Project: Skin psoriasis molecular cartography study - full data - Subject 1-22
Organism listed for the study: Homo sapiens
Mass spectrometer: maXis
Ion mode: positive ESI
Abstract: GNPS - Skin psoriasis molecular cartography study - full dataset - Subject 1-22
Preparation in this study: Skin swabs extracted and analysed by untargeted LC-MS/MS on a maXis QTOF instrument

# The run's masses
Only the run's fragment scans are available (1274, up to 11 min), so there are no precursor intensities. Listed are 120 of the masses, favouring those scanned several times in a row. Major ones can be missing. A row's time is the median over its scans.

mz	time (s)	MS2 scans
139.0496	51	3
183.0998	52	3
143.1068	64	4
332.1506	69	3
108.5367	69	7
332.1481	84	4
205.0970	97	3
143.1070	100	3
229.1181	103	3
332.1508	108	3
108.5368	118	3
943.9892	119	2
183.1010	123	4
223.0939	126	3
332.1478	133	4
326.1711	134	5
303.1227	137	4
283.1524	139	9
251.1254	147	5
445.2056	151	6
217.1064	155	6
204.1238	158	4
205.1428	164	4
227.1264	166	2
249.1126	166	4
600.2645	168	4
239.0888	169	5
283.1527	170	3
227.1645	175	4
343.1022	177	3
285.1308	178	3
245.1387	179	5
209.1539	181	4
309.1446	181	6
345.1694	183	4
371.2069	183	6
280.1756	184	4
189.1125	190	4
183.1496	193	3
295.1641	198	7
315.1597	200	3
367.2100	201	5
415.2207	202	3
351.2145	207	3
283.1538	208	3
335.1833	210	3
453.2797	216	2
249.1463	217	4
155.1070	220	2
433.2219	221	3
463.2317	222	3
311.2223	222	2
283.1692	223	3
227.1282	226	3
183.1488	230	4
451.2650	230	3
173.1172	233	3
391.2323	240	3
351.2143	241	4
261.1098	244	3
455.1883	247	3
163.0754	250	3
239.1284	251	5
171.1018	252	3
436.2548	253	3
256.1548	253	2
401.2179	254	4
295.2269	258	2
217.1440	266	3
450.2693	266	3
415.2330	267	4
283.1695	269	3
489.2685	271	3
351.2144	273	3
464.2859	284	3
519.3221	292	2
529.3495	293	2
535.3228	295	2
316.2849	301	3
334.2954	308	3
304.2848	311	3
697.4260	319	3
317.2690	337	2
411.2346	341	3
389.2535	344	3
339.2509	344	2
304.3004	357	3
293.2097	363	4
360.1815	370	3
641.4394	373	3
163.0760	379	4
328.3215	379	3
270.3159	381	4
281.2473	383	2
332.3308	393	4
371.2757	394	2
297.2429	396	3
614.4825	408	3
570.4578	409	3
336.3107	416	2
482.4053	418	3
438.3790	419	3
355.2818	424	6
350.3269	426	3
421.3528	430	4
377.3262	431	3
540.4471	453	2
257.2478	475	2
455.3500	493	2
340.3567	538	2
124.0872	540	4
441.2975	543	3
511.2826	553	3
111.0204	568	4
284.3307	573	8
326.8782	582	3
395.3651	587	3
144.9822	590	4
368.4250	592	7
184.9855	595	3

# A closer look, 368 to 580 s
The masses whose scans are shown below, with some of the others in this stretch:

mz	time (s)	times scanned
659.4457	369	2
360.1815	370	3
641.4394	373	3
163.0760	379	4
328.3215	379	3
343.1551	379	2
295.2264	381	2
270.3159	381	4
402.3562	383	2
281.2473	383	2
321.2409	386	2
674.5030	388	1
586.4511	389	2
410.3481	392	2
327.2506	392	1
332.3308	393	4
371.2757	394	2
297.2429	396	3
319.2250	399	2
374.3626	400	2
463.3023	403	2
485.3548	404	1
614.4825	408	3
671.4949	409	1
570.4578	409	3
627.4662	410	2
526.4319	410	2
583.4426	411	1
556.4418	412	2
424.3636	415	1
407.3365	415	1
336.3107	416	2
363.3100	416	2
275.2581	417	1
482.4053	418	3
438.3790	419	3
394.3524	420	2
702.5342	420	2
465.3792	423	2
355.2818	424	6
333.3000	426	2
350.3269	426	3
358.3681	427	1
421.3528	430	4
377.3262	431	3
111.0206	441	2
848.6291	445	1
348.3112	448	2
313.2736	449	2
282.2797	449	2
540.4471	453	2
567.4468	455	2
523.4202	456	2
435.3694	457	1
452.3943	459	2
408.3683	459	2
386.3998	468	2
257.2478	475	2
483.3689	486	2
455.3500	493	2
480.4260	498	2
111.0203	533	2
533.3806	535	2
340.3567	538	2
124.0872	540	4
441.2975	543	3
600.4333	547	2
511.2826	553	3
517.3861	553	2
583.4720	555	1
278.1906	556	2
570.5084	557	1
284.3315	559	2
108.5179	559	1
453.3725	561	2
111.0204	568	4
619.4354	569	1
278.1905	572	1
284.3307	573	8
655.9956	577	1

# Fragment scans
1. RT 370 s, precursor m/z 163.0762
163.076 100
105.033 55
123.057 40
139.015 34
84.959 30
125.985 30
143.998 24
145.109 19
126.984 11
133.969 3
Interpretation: The ion is C10H11O2+. This scan alone may not settle the call. Some main peaks are unassigned, so the spectrum may be mixed.

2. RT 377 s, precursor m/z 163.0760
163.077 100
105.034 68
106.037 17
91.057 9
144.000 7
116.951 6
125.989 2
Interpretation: The ion is C10H11O2+. This scan alone may not settle the call.
Candidates, with the chance of each:
0.23 Allyl benzoate, C=CCOC(=O)c1ccccc1 as [M+H]+
0.19 Benzoylacetone, CC(=O)CC(=O)c1ccccc1 as [M+H]+
0.03 3-hydroxypropyl benzoate, O=C(OCCCO)c1ccccc1 as [M+H-H2O]+
0.03 cyclopropyl benzoate, O=C(OC1CC1)c1ccccc1 as [M+H]+
0.52 not listed
Fragment ions:
105.034 = C7H5O+ (loss of C3H6O)
163.077 = C10H11O2+ precursor

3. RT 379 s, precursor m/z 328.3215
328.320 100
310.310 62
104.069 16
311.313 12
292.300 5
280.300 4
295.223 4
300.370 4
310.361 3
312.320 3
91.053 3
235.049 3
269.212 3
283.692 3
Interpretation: The ion is C20H42NO2+.
Candidates for C20H41NO2 [M+H]+, with the chance of each:
0.14 N,N-Dimethylsphingosine, CCCCCCCCCCCCCC=CC(O)C(CO)N(C)C
0.08 2-(methylamino)nonadec-4-ene-1,3-diol, CCCCCCCCCCCCCCC=CC(O)C(CO)NC
0.04 2-(ethylamino)octadec-4-ene-1,3-diol, CCCCCCCCCCCCCC=CC(O)C(CO)NCC
0.74 not listed
Fragment ions:
91.053 = C7H7+
104.069 = C4H10NO2+
280.300 = C19H38N+ (loss of CH4O2)
292.300 = C20H38N+ (loss of 2 H2O)
310.310 = C20H40NO+ (loss of H2O)
328.320 = C20H42NO2+ precursor

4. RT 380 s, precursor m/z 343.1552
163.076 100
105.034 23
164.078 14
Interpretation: [M+H]+ of C20H22O5; best candidate, uncertain: Di(propylene glycol) dibenzoate, CC(COCC(C)OC(=O)c1ccccc1)OC(=O)c1ccccc1.
Candidates for C20H22O5 [M+H]+, with the chance of each:
0.61 Di(propylene glycol) dibenzoate, CC(COCC(C)OC(=O)c1ccccc1)OC(=O)c1ccccc1
0.11 2-(2-benzoyloxypropoxy)propyl benzoate, CC(COC(=O)c1ccccc1)OCC(C)OC(=O)c1ccccc1
0.10 3-(3-benzoyloxypropoxy)propyl benzoate, O=C(OCCCOCCCOC(=O)c1ccccc1)c1ccccc1
0.09 2-(1-benzoyloxypropan-2-yloxy)propyl benzoate, CC(COC(=O)c1ccccc1)OC(C)COC(=O)c1ccccc1
0.09 not listed
Fragment ions:
105.034 = C7H5O+
163.076 = C10H11O2+

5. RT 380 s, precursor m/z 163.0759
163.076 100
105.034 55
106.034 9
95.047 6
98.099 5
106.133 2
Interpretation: Ion formula probably C10H11O2+. This scan alone may not settle the call.
Candidates, with the chance of each:
0.21 Allyl benzoate, C=CCOC(=O)c1ccccc1 as [M+H]+
0.17 Benzoylacetone, CC(=O)CC(=O)c1ccccc1 as [M+H]+
0.03 3-hydroxypropyl benzoate, O=C(OCCCO)c1ccccc1 as [M+H-H2O]+
0.03 cyclopropyl benzoate, O=C(OC1CC1)c1ccccc1 as [M+H]+
0.56 not listed
Fragment ions:
105.034 = C7H5O+ (loss of C3H6O)
163.076 = C10H11O2+ precursor

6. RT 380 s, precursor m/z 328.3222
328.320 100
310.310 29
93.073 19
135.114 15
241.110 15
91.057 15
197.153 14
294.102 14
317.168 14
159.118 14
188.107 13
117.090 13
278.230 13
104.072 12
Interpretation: Ion formula probably C20H42NO2+.

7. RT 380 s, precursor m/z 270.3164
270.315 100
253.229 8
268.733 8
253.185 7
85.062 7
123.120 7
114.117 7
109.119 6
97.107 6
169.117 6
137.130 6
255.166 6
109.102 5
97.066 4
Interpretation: Ion formula probably C18H40N+. This scan alone may not settle the call.

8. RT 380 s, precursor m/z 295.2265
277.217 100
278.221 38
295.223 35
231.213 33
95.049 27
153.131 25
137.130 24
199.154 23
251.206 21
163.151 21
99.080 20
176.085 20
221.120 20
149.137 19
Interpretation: The ion is C18H31O3+.

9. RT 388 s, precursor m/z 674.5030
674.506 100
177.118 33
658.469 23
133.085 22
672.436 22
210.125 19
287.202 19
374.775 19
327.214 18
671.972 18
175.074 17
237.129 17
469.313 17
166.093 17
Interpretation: Ion formula probably C33H72NO12+. This spectrum alone may not be enough to confirm it.

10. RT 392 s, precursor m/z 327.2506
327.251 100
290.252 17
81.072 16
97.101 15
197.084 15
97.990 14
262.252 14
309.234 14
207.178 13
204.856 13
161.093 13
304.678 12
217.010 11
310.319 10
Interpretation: Ion formula probably C19H35O4+. This scan alone may not settle the call.

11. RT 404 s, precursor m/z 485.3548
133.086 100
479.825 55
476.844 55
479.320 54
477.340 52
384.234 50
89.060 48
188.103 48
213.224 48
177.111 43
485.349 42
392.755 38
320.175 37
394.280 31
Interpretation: Fragments with one fitting formula: 89.060 C4H9O2+. Commonly read as 89.060 (polyethylene glycol unit), though other structures fit.

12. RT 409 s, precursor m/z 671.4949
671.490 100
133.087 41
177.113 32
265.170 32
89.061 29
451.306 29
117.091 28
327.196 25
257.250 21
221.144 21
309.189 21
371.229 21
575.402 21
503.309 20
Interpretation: Ion formula probably C34H71O12+. Another ion of the same compound would help confirm this.

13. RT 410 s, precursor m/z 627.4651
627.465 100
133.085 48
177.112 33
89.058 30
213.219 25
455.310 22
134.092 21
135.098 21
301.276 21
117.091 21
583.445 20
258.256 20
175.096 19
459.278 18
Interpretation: Likely formula C32H66O11 ([M+H]+, ion C32H67O11+).

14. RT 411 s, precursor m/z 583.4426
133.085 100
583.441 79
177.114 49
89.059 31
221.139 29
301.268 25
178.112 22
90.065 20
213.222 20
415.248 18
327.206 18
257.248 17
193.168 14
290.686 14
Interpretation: Tentatively Polidocanol, CCCCCCCCCCCCOCCOCCOCCOCCOCCOCCOCCOCCOCCO or a related isomer (C30H62O10, [M+H]+).

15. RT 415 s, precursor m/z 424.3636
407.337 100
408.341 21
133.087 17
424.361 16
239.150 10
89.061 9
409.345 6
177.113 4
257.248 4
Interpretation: Likely Laureth-5, CCCCCCCCCCCCOCCOCCOCCOCCOCCO or a close isomer (C22H46O6, [M+NH4]+). Likely class: Organooxygen compounds.
Fragment ions:
239.150 = C10H23O6+
407.337 = C22H47O6+ (loss of NH3)
424.361 = C22H50NO6+ precursor

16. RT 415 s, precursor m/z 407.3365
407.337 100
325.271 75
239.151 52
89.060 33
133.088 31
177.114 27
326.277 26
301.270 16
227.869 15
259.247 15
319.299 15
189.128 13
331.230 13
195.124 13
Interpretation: Elutes with scan 15, and together they fit one molecule, C22H46O6, as [M+NH4]+ there and [M+H]+ here. So this ion is probably C22H47O6+.

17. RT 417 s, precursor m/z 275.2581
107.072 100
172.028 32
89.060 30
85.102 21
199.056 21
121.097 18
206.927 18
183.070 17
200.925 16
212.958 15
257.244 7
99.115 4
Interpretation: Ion formula probably C16H35O3+. Some main peaks are unassigned, so the spectrum may be mixed.

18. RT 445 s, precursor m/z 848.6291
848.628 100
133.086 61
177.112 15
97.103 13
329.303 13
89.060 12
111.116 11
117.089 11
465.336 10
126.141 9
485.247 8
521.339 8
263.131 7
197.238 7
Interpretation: Fragments with one fitting formula: 111.116 C8H15+, 89.060 C4H9O2+. Commonly read as 89.060 (polyethylene glycol unit), though other structures fit.

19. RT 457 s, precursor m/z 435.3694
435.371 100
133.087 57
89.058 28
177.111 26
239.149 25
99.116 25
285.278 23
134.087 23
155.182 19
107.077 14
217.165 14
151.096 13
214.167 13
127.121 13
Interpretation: Ion formula probably C24H51O6+.

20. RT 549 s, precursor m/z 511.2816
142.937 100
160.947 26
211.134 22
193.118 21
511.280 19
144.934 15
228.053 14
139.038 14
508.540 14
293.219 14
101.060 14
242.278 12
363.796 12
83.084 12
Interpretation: Fragments with one fitting formula: 101.060 C5H9O2+, 83.084 C6H11+.

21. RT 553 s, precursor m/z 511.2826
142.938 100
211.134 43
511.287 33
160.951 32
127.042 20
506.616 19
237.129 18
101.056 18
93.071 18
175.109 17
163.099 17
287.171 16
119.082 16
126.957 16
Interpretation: Not annotated.

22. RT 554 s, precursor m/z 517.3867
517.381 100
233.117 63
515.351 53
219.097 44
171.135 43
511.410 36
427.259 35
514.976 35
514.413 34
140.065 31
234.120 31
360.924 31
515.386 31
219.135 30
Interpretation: The ion is C30H54NaO5+. This scan alone may not settle the call. Some main peaks are unassigned, so the spectrum may be mixed.

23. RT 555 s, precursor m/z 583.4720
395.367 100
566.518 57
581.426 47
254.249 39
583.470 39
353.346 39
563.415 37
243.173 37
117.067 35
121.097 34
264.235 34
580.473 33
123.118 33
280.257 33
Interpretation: Ion formula probably C38H63O4+. Some main peaks are unassigned, so the spectrum may be mixed.

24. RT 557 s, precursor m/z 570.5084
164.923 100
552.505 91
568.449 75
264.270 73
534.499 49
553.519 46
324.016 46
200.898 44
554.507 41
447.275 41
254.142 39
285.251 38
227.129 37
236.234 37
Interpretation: Ion formula probably C34H68NO5+. Some main peaks are unassigned, so the spectrum may be mixed.

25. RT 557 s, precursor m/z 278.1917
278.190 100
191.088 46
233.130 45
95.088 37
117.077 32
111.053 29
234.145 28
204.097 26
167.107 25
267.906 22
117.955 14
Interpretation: Ion formula probably C20H24N+. This scan alone may not settle the call. Some main peaks are unassigned, so the spectrum may be mixed.

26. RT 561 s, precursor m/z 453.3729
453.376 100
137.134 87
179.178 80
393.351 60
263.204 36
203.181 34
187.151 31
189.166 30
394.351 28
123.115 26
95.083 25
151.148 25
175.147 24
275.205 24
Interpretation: Ion formula probably C31H49O2+. Some main peaks are unassigned, so the spectrum may be mixed.

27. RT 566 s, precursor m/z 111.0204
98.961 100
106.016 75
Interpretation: Ion formula probably C2H8O3P+. This scan alone may not settle the call.

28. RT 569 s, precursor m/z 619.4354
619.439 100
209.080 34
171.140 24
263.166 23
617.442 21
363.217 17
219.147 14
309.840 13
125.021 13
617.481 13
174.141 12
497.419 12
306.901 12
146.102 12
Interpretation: Ion formula probably C40H59O5+.

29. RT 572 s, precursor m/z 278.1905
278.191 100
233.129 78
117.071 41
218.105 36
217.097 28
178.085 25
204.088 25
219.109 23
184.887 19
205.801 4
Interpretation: The ion is C20H24N+.

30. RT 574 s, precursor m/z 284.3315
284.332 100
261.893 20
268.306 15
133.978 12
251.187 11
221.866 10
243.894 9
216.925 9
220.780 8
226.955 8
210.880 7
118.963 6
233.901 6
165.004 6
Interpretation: Ion formula probably C19H42N+. This spectrum alone may not be enough to confirm it.

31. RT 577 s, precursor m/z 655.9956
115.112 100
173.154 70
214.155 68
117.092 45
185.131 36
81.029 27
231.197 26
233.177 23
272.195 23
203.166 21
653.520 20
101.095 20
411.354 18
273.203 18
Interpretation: Fragments with one fitting formula: 117.092 C6H13O2+, 115.112 C7H15O+.

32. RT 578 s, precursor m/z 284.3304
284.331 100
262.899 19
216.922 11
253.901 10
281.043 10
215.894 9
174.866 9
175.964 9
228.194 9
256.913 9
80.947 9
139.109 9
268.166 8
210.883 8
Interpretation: Ion formula probably C19H42N+. This spectrum alone may not be enough to confirm it.

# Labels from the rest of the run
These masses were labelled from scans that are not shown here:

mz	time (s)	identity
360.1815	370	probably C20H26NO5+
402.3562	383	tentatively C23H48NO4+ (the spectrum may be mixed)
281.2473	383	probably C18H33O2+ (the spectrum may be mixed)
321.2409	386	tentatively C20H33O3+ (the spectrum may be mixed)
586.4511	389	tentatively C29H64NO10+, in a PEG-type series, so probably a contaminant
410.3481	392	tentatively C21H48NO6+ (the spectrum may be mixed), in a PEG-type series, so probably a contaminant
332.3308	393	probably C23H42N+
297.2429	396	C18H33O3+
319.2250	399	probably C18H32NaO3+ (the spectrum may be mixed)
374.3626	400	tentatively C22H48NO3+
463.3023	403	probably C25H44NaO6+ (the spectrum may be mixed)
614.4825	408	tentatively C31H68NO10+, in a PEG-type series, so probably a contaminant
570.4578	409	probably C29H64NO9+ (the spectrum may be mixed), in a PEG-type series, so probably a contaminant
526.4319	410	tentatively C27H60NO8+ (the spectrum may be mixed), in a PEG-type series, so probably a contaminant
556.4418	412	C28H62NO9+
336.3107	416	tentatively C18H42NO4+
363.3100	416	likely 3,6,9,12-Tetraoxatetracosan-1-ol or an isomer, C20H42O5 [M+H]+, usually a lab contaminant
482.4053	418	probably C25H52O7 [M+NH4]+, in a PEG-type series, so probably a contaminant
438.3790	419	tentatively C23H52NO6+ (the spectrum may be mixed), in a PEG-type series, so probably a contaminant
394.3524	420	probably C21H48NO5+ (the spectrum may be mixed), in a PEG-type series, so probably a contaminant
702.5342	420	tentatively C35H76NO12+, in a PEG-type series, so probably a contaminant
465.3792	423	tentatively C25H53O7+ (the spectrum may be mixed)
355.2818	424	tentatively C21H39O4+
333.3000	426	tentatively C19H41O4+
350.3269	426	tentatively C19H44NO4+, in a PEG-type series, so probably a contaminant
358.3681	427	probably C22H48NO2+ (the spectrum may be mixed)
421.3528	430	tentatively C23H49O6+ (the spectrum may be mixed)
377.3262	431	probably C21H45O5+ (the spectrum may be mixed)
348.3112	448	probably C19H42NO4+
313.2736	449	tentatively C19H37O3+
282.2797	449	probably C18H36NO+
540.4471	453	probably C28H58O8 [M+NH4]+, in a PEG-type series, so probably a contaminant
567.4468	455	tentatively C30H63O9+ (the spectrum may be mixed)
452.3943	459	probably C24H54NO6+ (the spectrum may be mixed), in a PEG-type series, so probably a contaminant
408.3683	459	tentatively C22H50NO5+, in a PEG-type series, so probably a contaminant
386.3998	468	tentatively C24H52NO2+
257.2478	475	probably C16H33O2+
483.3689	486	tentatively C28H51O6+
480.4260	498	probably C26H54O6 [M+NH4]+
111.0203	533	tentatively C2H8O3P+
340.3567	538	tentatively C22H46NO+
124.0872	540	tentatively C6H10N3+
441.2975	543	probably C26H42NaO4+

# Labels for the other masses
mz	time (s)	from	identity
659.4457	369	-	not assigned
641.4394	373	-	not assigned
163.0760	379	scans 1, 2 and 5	probably C10H11O2+ (the spectrum may be mixed)
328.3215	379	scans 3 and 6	C20H42NO2+
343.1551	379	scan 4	tentatively Di(propylene glycol) dibenzoate, C20H22O5 [M+H]+, usually a lab contaminant
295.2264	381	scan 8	probably C18H31O3+
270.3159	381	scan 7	tentatively C18H40N+
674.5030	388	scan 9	tentatively C33H72NO12+, in a PEG-type series, so probably a contaminant
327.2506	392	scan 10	tentatively C19H35O4+
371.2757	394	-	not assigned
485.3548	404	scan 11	not assigned
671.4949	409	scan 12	tentatively C34H71O12+
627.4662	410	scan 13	probably C32H66O11 [M+H]+
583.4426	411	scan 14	tentatively Polidocanol or an isomer, C30H62O10 [M+H]+, usually a lab contaminant
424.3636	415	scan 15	likely Laureth-5 or an isomer, C22H46O6 [M+NH4]+, usually a lab contaminant
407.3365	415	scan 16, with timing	probably [M+H]+ of the molecule that gives 424.3636 (likely Laureth-5 or an isomer), usually a lab contaminant
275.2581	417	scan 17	tentatively C16H35O3+ (the spectrum may be mixed)
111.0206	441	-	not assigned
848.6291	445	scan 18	not assigned
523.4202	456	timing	probably [M+H]+ of the molecule that gives 540.4471 (C28H58O8), in a PEG-type series, so probably a contaminant
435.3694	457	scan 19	tentatively C24H51O6+
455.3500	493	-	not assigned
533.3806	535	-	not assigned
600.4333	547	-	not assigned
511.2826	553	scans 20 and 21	not assigned
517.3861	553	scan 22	probably C30H54NaO5+ (the spectrum may be mixed)
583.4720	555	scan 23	tentatively C38H63O4+ (the spectrum may be mixed)
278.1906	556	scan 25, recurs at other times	tentatively C20H24N+ (the spectrum may be mixed) (perhaps background, or a peak's tail)
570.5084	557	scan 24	tentatively C34H68NO5+ (the spectrum may be mixed)
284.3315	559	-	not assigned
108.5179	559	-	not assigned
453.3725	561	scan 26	tentatively C31H49O2+ (the spectrum may be mixed)
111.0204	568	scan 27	tentatively C2H8O3P+
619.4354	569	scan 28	tentatively C40H59O5+
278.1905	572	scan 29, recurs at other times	probably C20H24N+ (perhaps background, or a peak's tail)
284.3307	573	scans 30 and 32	tentatively C19H42N+
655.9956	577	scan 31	not assigned

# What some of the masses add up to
- At 415 s, 2 masses probably come from one molecule, likely Laureth-5 or an isomer (C22H46O6), usually a lab contaminant: 424.3636 [M+NH4]+ and 407.3365 [M+H]+.
- At 453 s, 2 masses probably come from one molecule, C28H58O8, in a PEG-type series, so probably a contaminant: 540.4471 [M+NH4]+ and 523.4202 [M+H]+.